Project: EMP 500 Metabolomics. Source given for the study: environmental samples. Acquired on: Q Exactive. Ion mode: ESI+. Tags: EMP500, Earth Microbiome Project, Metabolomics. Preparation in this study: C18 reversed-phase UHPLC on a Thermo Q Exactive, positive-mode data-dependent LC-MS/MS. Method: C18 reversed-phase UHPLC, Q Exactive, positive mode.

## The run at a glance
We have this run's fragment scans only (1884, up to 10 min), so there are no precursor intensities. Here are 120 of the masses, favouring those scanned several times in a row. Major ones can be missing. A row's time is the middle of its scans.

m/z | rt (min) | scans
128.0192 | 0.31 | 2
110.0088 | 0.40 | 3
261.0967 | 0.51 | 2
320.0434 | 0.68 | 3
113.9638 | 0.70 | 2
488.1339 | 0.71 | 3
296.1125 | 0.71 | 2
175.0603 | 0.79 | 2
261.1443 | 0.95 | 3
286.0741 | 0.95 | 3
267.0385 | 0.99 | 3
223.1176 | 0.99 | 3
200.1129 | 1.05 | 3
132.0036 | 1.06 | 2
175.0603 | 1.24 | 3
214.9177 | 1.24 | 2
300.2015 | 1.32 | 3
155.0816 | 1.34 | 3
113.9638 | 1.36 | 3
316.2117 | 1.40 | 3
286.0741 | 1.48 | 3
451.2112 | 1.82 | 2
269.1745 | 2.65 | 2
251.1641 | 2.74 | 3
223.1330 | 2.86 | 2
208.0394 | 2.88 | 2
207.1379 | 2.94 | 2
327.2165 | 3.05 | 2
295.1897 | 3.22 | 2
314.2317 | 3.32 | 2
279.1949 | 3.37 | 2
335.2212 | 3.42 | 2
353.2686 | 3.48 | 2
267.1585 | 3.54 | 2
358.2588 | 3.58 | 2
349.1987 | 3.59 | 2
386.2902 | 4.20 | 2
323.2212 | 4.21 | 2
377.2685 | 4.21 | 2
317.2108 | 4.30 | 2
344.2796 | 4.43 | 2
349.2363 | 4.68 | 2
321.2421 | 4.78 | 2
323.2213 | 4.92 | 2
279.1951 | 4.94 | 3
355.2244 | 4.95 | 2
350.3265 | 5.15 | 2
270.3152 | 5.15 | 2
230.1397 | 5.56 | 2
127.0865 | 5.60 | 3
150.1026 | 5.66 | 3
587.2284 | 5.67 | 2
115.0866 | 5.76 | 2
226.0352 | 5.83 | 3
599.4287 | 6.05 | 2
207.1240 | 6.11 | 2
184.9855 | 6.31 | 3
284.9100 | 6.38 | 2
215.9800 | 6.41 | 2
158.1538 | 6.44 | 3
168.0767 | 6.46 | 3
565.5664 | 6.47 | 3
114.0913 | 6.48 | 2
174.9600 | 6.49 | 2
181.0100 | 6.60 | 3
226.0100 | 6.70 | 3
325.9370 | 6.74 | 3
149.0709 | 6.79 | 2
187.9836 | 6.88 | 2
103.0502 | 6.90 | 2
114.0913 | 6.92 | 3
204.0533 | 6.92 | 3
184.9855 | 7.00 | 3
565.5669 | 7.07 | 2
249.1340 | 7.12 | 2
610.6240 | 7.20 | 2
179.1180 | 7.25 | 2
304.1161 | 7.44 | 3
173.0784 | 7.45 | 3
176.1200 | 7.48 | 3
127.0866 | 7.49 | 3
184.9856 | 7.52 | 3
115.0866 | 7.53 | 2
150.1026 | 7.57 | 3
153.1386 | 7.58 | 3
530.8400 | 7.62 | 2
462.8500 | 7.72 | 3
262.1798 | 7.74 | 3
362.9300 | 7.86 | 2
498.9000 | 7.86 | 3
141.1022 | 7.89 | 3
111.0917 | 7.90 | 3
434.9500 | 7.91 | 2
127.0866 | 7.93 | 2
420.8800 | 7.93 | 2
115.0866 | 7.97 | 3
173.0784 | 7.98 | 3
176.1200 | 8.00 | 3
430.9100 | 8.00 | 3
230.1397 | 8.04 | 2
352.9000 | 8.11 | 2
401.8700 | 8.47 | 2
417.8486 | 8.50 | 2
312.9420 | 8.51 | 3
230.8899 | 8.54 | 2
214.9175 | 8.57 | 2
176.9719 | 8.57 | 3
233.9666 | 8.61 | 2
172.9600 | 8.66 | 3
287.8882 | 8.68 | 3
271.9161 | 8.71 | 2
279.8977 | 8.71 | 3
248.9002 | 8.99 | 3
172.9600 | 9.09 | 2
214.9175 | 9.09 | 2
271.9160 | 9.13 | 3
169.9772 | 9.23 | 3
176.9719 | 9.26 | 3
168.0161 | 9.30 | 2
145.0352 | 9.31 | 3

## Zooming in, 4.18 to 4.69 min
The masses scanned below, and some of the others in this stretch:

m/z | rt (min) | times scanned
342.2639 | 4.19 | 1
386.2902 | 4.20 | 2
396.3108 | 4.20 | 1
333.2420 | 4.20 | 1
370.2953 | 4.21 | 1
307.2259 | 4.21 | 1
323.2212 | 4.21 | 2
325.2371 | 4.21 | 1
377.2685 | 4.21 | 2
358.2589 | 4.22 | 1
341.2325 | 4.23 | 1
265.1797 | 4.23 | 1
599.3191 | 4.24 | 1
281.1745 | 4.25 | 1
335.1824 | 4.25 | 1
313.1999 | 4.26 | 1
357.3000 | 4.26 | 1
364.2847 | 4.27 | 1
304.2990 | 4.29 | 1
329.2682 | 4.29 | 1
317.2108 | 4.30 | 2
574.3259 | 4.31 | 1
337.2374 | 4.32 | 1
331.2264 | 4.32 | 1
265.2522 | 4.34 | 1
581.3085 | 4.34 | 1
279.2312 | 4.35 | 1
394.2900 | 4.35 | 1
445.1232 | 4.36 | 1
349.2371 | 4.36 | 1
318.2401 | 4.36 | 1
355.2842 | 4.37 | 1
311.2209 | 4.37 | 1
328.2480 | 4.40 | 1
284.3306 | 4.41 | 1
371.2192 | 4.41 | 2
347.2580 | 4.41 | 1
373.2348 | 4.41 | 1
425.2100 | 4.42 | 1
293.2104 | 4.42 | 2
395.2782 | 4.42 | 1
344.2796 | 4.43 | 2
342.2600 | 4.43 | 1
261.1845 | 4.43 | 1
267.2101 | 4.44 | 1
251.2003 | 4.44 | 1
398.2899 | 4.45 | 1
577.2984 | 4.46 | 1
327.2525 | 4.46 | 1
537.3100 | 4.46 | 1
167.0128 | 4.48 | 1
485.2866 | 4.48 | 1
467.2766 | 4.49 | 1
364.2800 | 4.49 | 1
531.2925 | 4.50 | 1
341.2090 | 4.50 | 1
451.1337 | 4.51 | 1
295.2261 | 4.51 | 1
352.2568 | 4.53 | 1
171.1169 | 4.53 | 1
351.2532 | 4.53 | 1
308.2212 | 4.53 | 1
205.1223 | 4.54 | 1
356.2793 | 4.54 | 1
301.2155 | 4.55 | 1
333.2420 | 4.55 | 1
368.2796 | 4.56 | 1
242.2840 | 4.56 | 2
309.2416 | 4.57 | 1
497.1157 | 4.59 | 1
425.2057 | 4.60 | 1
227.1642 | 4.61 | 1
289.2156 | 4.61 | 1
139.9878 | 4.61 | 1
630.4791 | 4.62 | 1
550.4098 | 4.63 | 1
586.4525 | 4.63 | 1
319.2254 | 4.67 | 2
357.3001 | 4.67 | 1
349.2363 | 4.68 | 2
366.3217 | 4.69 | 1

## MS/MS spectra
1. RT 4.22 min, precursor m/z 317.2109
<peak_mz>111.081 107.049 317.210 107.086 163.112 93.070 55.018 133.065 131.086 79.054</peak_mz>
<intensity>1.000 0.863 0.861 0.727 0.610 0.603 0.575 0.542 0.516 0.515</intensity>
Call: The ion is C20H29O3+. Estimated probability 0.99.
Peak assignments: 317.210 precursor; 163.112 C11H15O+; 133.065 C9H9O+; 131.086 C10H11+; 111.081 C7H11O+; 107.086 C8H11+; 107.049 C7H7O+; 93.070 C7H9+; 79.054 C6H7+; 55.018 C3H3O+

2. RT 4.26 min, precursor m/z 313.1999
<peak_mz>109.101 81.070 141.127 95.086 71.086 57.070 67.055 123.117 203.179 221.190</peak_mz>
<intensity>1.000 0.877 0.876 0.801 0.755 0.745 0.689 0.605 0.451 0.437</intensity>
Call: Best ion formula, uncertain: C17H29O5+. This ion alone may not settle the call. Estimated probability 0.65.
Peak assignments: 221.190 C15H25O+ (C2H4O4 lost); 203.179 C15H23+; 141.127 C9H17O+; 123.117 C9H15+; 109.101 C8H13+; 95.086 C7H11+; 81.070 C6H9+; 71.086 C5H11+; 67.055 C5H7+; 57.070 C4H9+

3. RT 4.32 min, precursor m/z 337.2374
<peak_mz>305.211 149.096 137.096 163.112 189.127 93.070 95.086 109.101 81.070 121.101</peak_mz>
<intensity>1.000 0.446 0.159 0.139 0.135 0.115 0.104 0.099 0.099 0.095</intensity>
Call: Likely formula C20H32O4 ([M+H]+, ion C20H33O4+). Estimated probability 0.93.
Peak assignments: 305.211 C19H29O3+ (CH4O lost); 189.127 C13H17O+; 163.112 C11H15O+; 149.096 C10H13O+; 137.096 C9H13O+; 121.101 C9H13+; 109.101 C8H13+; 95.086 C7H11+; 93.070 C7H9+; 81.070 C6H9+

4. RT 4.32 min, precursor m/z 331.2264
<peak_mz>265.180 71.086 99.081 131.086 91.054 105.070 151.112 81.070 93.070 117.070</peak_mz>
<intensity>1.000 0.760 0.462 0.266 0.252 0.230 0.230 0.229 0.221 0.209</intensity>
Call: The ion is C21H31O3+. Estimated probability 1.00.
Peak assignments: 265.180 C16H25O3+ (C5H6 lost); 151.112 C10H15O+; 131.086 C10H11+; 117.070 C9H9+; 105.070 C8H9+; 99.081 C6H11O+; 93.070 C7H9+; 91.054 C7H7+; 81.070 C6H9+; 71.086 C5H11+

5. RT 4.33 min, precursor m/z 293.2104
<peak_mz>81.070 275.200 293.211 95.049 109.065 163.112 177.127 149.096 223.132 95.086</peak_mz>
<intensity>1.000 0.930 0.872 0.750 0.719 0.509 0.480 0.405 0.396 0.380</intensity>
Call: The ion is C18H29O3+. Estimated probability 1.00. Class: Fatty Acyls.
Peak assignments: 293.211 precursor; 275.200 C18H27O2+ (H2O lost); 223.132 C13H19O3+ (C5H10 lost); 177.127 C12H17O+; 163.112 C11H15O+; 149.096 C10H13O+; 109.065 C7H9O+; 95.086 C7H11+; 95.049 C6H7O+; 81.070 C6H9+

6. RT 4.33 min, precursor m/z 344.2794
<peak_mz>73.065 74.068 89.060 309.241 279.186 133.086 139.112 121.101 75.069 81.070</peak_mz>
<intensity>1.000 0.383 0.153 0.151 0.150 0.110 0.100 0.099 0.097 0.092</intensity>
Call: Likely formula C19H34O4 ([M+NH4]+, ion C19H38NO4+). Estimated probability 0.93.
Peak assignments: 309.241 C19H33O3+ (H2O + NH3 lost); 139.112 C9H15O+; 121.101 C9H13+; 81.070 C6H9+; 73.065 C4H9O+

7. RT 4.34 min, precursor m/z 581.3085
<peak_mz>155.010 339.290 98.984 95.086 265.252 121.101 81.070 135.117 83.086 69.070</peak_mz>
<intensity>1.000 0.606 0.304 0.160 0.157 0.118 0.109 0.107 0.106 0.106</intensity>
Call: Tentatively the lipid LPI 18:1 (C27H51O12P, [M+H-H2O]+). Estimated probability 0.55.
Peak assignments: 339.290 C21H39O3+; 265.252 C18H33O+; 155.010 C3H8O5P+; 135.117 C10H15+; 121.101 C9H13+; 98.984 H4O4P+; 95.086 C7H11+; 83.086 C6H11+; 81.070 C6H9+; 69.070 C5H9+

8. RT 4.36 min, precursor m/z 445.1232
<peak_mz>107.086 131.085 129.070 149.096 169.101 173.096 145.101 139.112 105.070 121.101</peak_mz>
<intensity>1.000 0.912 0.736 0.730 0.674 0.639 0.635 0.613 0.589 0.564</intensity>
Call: By mass alone: 169.101 C13H13+, 145.101 C11H13+, 131.085 C10H11+, 129.070 C10H9+, 121.101 C9H13+, 107.086 C8H11+, 105.070 C8H9+. Formula: undetermined. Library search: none. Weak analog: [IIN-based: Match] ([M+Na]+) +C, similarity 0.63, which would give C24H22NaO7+.

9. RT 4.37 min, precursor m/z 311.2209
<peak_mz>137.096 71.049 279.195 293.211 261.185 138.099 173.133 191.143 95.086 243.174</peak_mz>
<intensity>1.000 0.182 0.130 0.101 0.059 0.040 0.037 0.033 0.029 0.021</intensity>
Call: Best ion formula, uncertain: C18H31O4+. Estimated probability 0.79.
Peak assignments: 293.211 C18H29O3+ (H2O lost); 279.195 C17H27O3+ (CH4O lost); 261.185 C17H25O2+; 137.096 C9H13O+; 71.049 C4H7O+

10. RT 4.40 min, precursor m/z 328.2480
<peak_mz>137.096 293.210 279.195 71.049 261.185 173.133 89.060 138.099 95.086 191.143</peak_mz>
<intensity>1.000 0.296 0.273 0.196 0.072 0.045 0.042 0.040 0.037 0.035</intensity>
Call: Likely formula C18H30O4 ([M+NH4]+, ion C18H34NO4+). Estimated probability 0.99.
Peak assignments: 293.210 C18H29O3+ (H2O + NH3 lost); 279.195 C17H27O3+; 261.185 C17H25O2+; 173.133 C13H17+; 137.096 C9H13O+; 71.049 C4H7O+

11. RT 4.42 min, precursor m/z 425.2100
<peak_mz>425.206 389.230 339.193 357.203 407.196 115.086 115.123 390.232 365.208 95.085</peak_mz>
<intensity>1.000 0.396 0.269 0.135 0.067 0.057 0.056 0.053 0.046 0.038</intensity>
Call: By mass alone: 115.123 C6H15N2+, 115.086 C5H11N2O+, 95.085 C7H11+. Formula: undetermined. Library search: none.

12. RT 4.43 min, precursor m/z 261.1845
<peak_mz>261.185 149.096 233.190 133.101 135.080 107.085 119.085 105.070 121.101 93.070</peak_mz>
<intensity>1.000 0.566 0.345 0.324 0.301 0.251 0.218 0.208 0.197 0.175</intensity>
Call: The ion is C17H25O2+. Estimated probability 1.00.
Peak assignments: 261.185 precursor; 233.190 C16H25O+ (CO lost); 149.096 C10H13O+; 135.080 C9H11O+; 133.101 C10H13+; 121.101 C9H13+; 119.085 C9H11+; 107.085 C8H11+; 105.070 C8H9+; 93.070 C7H9+

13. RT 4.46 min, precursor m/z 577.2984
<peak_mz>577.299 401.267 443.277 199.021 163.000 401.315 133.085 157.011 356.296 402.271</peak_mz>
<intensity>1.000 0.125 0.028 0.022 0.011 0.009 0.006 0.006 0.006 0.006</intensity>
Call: Likely formula C29H46O10 ([M+Na]+, ion C29H46NaO10+). Estimated probability 0.95. Class: Steroids and steroid derivatives.
Candidates for C29H46O10 [M+Na]+, with the chance of each: CC(CC(=O)OC1OC(C(=O)O)C(O)C(O)C1O)C1CCC2C3C(O)CC4CC(O)CCC4(C)C3CCC12C, p=0.07; CC(CC(=O)O)C1CCC2C3C(O)CC4CC(OC5OC(C(=O)O)C(O)C(O)C5O)CCC4(C)C3CCC12C, p=0.04; something else, p=0.89
Peak assignments: 577.299 precursor; 401.267 C23H38NaO4+; 199.021 C6H8NaO6+; 163.000 C6H4NaO4+; 157.011 C4H6NaO5+; 133.085 C6H13O3+

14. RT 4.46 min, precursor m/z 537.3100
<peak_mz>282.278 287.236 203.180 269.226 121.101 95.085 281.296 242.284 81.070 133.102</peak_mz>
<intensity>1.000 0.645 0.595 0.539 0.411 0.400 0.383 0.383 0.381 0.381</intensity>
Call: By mass alone: 133.102 C10H13+, 121.101 C9H13+, 95.085 C7H11+, 81.070 C6H9+. Formula: undetermined. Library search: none.

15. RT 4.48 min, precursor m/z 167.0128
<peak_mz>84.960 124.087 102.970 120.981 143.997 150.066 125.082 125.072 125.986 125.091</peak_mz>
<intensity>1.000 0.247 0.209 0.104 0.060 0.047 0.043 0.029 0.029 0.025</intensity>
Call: Likely calcium adduct ion: CaC5H7N2O2+. Estimated probability 0.89.

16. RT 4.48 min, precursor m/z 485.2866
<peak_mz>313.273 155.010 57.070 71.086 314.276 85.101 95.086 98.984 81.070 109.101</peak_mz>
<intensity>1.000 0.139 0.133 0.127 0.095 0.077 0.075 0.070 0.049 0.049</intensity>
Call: C22H45O9P, [M+H]+: LPG 16:0 or an isomer (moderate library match). Belongs to lysophosphatidylglycerol.
Peak assignments: 313.273 C19H37O3+; 155.010 C3H8O5P+; 109.101 C8H13+

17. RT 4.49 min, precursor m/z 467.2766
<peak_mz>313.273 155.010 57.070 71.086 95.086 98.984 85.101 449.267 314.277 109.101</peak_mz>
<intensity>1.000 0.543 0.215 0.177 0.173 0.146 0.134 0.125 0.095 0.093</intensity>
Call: Appears at about the same time as scan 16, and together they fit one molecule, C22H45O9P, as [M+H]+ there and [M+H-H2O]+ here. So this ion is probably C22H44O8P+.
Peak assignments: 449.267 C22H42O7P+ (H2O lost); 313.273 C19H37O3+; 155.010 C3H8O5P+; 109.101 C8H13+; 98.984 H4O4P+; 95.086 C7H11+; 85.101 C6H13+; 71.086 C5H11+; 57.070 C4H9+

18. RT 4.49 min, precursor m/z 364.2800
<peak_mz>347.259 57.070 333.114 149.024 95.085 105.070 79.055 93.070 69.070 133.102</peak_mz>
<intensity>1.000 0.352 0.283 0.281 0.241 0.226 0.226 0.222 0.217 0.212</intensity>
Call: By mass alone: 133.102 C10H13+, 105.070 C8H9+, 95.085 C7H11+, 93.070 C7H9+, 79.055 C6H7+, 69.070 C5H9+, 57.070 C4H9+. Formula: undetermined. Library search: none.

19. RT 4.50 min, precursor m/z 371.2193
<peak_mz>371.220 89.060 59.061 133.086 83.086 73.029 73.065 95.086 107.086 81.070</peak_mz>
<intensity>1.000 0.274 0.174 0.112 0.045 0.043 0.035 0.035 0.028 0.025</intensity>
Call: Appears at about the same time as scan 6, and together they fit one molecule, C19H34O4, as [M+NH4]+ there and [M+2Na-H]+ here. From this scan alone: Likely formula C23H30O4 ([M+H]+, ion C23H31O4+). A better scan would help confirm this. Estimated probability 0.73.
Peak assignments: 371.220 precursor; 107.086 C8H11+; 95.086 C7H11+; 83.086 C6H11+; 81.070 C6H9+; 73.065 C4H9O+; 73.029 C3H5O2+

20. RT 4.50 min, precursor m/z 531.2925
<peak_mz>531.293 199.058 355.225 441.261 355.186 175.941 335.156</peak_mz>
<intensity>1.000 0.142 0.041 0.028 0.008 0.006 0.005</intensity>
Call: Likely formula C28H44O8 ([M+Na]+, ion C28H44NaO8+). Estimated probability 0.99. Class: Prenol lipids.
Peak assignments: 531.293 precursor; 441.261 C25H38NaO5+ (C3H6O3 lost); 355.225 C21H32NaO3+; 199.058 C7H12NaO5+

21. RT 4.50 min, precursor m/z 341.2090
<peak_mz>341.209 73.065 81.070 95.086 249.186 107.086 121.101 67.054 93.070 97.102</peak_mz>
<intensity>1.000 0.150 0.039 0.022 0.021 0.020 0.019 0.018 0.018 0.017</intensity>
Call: By mass alone: 121.101 C9H13+, 107.086 C8H11+, 97.102 C7H13+, 95.086 C7H11+, 93.070 C7H9+, 81.070 C6H9+, 73.065 C4H9O+, 67.054 C5H7+. Tentative formulas, best first: C22H29O3+, score 0.43. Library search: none.

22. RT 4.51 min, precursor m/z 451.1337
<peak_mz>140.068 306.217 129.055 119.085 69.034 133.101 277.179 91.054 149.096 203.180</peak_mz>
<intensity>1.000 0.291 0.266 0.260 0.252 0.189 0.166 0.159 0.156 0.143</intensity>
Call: By mass alone: 133.101 C10H13+, 119.085 C9H11+, 91.054 C7H7+, 69.034 C4H5O+. Commonly read as 91.054 (benzyl or tropylium), though other structures fit. Formula: undetermined. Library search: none.

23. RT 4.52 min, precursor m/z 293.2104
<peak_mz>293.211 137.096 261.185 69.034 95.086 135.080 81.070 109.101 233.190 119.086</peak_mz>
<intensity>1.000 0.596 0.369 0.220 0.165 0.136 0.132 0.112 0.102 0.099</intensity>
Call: The ion is C18H29O3+. Estimated probability 1.00.
Peak assignments: 293.211 precursor; 261.185 C17H25O2+ (CH4O lost); 233.190 C16H25O+ (C2H4O2 lost); 137.096 C9H13O+; 135.080 C9H11O+; 119.086 C9H11+; 109.101 C8H13+; 95.086 C7H11+; 81.070 C6H9+; 69.034 C4H5O+

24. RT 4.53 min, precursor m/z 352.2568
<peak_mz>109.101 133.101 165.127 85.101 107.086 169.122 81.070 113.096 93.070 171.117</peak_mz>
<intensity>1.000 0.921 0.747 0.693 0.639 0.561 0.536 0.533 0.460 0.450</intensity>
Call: By mass alone: 133.101 C10H13+, 109.101 C8H13+, 107.086 C8H11+, 93.070 C7H9+, 85.101 C6H13+, 81.070 C6H9+. Formula: undetermined. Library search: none.

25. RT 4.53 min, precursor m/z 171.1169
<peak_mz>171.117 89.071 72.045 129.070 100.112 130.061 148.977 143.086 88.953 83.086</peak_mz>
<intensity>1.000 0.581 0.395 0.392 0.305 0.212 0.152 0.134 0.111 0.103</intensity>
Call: The ion is C13H15+. A better scan would help confirm this.

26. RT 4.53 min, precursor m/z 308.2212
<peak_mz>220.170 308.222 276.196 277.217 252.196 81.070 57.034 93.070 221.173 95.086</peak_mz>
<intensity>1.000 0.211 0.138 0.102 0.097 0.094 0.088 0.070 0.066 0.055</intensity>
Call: Best ion formula, uncertain: C18H30NO3+. Estimated probability 0.83.
Peak assignments: 308.222 precursor; 276.196 C17H26NO2+ (CH4O lost); 252.196 C15H26NO2+ (C3H4O lost); 220.170 C14H22NO+ (C4H8O2 lost); 95.086 C7H11+; 93.070 C7H9+; 81.070 C6H9+; 57.034 C3H5O+

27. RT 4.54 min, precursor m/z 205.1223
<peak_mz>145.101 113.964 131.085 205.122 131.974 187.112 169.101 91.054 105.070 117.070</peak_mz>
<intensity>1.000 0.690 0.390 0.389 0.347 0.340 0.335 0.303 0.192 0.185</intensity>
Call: The ion is C13H17O2+. Estimated probability 0.94.
Peak assignments: 205.122 precursor; 187.112 C13H15O+ (H2O lost); 169.101 C13H13+ (2 H2O lost); 145.101 C11H13+ (C2H4O2 lost); 131.085 C10H11+ (C3H6O2 lost); 117.070 C9H9+ (C4H8O2 lost); 105.070 C8H9+; 91.054 C7H7+

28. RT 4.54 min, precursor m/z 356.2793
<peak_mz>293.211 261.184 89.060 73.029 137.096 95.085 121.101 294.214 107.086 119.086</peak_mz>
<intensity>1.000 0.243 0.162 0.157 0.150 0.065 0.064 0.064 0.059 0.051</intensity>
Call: Likely formula C20H34O4 ([M+NH4]+, ion C20H38NO4+). Estimated probability 0.92.
Peak assignments: 293.211 C18H29O3+; 261.184 C17H25O2+; 137.096 C9H13O+; 121.101 C9H13+; 119.086 C9H11+; 107.086 C8H11+; 95.085 C7H11+; 73.029 C3H5O2+

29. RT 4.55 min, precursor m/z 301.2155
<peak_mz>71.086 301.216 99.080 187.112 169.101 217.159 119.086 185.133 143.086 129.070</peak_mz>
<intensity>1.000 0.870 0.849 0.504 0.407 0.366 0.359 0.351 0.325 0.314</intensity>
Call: The ion is C20H29O2+. Estimated probability 0.99.
Peak assignments: 301.216 precursor; 217.159 C15H21O+ (C5H8O lost); 187.112 C13H15O+; 185.133 C14H17+; 169.101 C13H13+; 143.086 C11H11+; 129.070 C10H9+; 119.086 C9H11+; 99.080 C6H11O+; 71.086 C5H11+

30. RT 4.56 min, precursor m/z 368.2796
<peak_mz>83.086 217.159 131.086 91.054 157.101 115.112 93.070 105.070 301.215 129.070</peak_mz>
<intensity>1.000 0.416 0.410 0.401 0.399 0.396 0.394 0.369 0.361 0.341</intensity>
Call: Likely formula C21H34O4 ([M+NH4]+, ion C21H38NO4+). Estimated probability 0.82.
Peak assignments: 301.215 C20H29O2+; 157.101 C12H13+; 131.086 C10H11+; 129.070 C10H9+; 115.112 C7H15O+; 105.070 C8H9+; 93.070 C7H9+; 91.054 C7H7+; 83.086 C6H11+

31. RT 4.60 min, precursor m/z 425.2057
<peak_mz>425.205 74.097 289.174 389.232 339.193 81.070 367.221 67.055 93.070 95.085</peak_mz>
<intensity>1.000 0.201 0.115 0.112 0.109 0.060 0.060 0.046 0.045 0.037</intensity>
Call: By mass alone: 95.085 C7H11+, 93.070 C7H9+, 81.070 C6H9+, 74.097 C4H12N+, 67.055 C5H7+. Formula: undetermined. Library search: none.

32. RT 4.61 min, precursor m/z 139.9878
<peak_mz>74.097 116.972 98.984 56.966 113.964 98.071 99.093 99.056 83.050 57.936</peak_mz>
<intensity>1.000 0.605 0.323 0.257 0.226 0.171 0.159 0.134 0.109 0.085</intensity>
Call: Reads as inorganic or metal-containing ion. Estimated probability 0.80.

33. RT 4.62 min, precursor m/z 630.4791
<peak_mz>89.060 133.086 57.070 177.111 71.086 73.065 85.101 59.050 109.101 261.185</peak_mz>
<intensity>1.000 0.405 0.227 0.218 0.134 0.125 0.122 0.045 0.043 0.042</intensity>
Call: [M+NH4]+ of C31H64O11; a weak lead is CCCCCCCCCCCOCCOCCOCCOCCOCCOCCOCCOCCOCCOCCO or something close to it. Estimated probability 0.59. Class: Organooxygen compounds.
Peak assignments: 261.185 C17H25O2+; 177.111 C8H17O4+; 133.086 C6H13O3+; 109.101 C8H13+; 89.060 C4H9O2+; 85.101 C6H13+; 73.065 C4H9O+; 71.086 C5H11+; 59.050 C3H7O+; 57.070 C4H9+

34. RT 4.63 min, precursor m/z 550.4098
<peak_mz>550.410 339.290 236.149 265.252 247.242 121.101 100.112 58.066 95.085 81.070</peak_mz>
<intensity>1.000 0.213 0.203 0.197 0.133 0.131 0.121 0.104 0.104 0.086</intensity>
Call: Lipid: LDGTS 22:4 (C32H55NO6, [M+H]+). The chain is known only by its carbons and double bonds.
Peak assignments: 550.410 precursor; 339.290 C21H39O3+; 265.252 C18H33O+; 247.242 C18H31+; 236.149 C10H22NO5+; 121.101 C9H13+; 100.112 C6H14N+; 95.085 C7H11+; 81.070 C6H9+; 58.066 C3H8N+

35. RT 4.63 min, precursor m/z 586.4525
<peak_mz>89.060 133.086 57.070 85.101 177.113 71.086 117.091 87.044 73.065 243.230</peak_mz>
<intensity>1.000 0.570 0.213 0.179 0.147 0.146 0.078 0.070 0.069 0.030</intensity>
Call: [M+NH4]+ of C29H60O10; a weak lead is CCCCCCCCCCCOCCOCCOCCOCCOCCOCCOCCOCCOCCO or something close to it. Estimated probability 0.61. Class: Organooxygen compounds.
Peak assignments: 177.113 C8H17O4+; 133.086 C6H13O3+; 117.091 C6H13O2+; 89.060 C4H9O2+; 87.044 C4H7O2+; 85.101 C6H13+; 73.065 C4H9O+; 71.086 C5H11+; 57.070 C4H9+

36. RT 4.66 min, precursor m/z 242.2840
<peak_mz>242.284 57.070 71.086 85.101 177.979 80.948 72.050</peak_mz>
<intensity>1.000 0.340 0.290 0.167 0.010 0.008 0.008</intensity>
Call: The ion is C16H36N+. Estimated probability 1.00. Class: Organonitrogen compounds.
Peak assignments: 242.284 precursor; 85.101 C6H13+; 71.086 C5H11+; 57.070 C4H9+

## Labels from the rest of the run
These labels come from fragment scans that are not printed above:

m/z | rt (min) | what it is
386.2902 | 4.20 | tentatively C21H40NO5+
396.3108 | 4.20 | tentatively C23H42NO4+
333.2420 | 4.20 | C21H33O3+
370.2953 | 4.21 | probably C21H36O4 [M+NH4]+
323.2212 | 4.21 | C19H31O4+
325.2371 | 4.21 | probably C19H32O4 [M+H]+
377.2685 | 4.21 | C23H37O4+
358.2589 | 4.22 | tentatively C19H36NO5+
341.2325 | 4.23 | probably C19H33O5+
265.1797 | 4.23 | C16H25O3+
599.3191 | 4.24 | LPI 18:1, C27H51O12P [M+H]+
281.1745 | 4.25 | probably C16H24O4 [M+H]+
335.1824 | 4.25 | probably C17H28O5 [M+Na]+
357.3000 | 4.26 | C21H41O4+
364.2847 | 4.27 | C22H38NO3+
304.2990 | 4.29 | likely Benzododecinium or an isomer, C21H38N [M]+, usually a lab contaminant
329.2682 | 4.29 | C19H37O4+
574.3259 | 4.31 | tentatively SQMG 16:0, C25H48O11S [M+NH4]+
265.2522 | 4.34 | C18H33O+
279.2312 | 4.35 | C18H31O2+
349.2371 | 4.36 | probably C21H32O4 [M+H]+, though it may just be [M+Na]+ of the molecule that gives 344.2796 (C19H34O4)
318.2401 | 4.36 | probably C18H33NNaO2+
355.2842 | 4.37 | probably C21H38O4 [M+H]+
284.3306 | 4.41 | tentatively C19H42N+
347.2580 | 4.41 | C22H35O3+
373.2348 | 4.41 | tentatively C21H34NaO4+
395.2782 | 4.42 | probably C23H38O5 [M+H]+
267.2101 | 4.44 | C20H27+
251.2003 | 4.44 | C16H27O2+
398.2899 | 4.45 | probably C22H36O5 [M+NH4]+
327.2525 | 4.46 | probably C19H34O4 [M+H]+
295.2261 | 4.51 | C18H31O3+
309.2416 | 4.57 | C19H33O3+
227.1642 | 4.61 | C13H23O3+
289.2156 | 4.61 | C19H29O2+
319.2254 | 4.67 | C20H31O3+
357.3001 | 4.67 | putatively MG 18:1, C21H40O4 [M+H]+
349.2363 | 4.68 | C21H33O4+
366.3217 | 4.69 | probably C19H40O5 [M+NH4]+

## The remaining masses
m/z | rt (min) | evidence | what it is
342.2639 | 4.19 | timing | probably [M+NH4]+ of the molecule that gives 325.2371 (C19H32O4)
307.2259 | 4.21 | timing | probably [M+H-H2O]+ of the molecule that gives 325.2371 (C19H32O4)
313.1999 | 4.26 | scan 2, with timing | probably [M+H]+ of the molecule that gives 335.1824 (C17H28O5)
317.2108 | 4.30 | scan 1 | C20H29O3+
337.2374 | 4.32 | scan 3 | probably C20H32O4 [M+H]+
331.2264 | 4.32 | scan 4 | C21H31O3+
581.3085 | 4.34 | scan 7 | tentatively LPI 18:1, C27H51O12P [M+H-H2O]+
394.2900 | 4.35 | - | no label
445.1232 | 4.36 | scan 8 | no label
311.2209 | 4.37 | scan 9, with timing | probably [M+H]+ of the molecule that gives 328.2480 (C18H30O4)
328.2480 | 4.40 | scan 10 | probably C18H30O4 [M+NH4]+
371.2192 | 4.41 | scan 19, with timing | probably C23H30O4 [M+H]+, though it may just be [M+2Na-H]+ of the molecule that gives 344.2796 (C19H34O4)
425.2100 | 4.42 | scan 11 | no label
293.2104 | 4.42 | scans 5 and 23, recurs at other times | C18H29O3+ (perhaps background, or a peak's tail)
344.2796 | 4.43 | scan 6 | probably C19H34O4 [M+NH4]+
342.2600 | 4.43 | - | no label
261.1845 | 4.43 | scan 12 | C17H25O2+
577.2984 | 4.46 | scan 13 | probably C29H46O10 [M+Na]+
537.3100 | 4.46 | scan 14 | no label
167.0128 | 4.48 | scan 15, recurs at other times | probably a calcium adduct ion (perhaps background, or a peak's tail)
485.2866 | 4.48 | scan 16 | tentatively LPG 16:0 or an isomer, C22H45O9P [M+H]+
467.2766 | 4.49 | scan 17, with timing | probably [M+H-H2O]+ of the molecule that gives 485.2866 (tentatively LPG 16:0 or an isomer)
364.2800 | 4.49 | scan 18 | no label
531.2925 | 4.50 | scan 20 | probably C28H44O8 [M+Na]+
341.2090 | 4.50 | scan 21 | no label
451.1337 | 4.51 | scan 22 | no label
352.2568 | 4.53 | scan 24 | no label
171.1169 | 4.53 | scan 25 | probably C13H15+
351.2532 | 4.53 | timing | probably [M+H]+ of the molecule that gives 368.2796 (C21H34O4)
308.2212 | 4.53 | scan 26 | tentatively C18H30NO3+
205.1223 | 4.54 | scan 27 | C13H17O2+
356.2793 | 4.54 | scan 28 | probably C20H34O4 [M+NH4]+
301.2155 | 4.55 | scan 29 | C20H29O2+
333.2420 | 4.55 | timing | probably [M+H-H2O]+ of the molecule that gives 368.2796 (C21H34O4)
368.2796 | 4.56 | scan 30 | probably C21H34O4 [M+NH4]+
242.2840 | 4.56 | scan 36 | C16H36N+
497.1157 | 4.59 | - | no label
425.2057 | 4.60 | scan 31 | no label
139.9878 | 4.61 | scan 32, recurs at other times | probably an inorganic or metal-containing ion (perhaps background, or a peak's tail)
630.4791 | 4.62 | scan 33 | tentatively CCCCCCCCCCCOCCOCCOCCOCCOCCOCCOCCOCCOCCOCCO or an isomer, C31H64O11 [M+NH4]+, usually a lab contaminant
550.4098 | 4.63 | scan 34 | LDGTS 22:4, C32H55NO6 [M+H]+
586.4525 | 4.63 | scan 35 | tentatively CCCCCCCCCCCOCCOCCOCCOCCOCCOCCOCCOCCOCCO or an isomer, C29H60O10 [M+NH4]+, usually a lab contaminant

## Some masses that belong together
- At 4.21 min, 3 masses probably come from one molecule, C19H32O4: 325.2371 [M+H]+, 342.2639 [M+NH4]+ and 307.2259 [M+H-H2O]+.
- At 4.25 min, 2 masses probably come from one molecule, C17H28O5: 335.1824 [M+Na]+ and 313.1999 [M+H]+.
- At 4.40 min, 2 masses probably come from one molecule, C18H30O4: 328.2480 [M+NH4]+ and 311.2209 [M+H]+.
- At 4.48 min, 2 masses probably come from one molecule, tentatively LPG 16:0 or an isomer (C22H45O9P): 485.2866 [M+H]+ and 467.2766 [M+H-H2O]+.
- At 4.56 min, 3 masses probably come from one molecule, C21H34O4: 368.2796 [M+NH4]+, 351.2532 [M+H]+ and 333.2420 [M+H-H2O]+.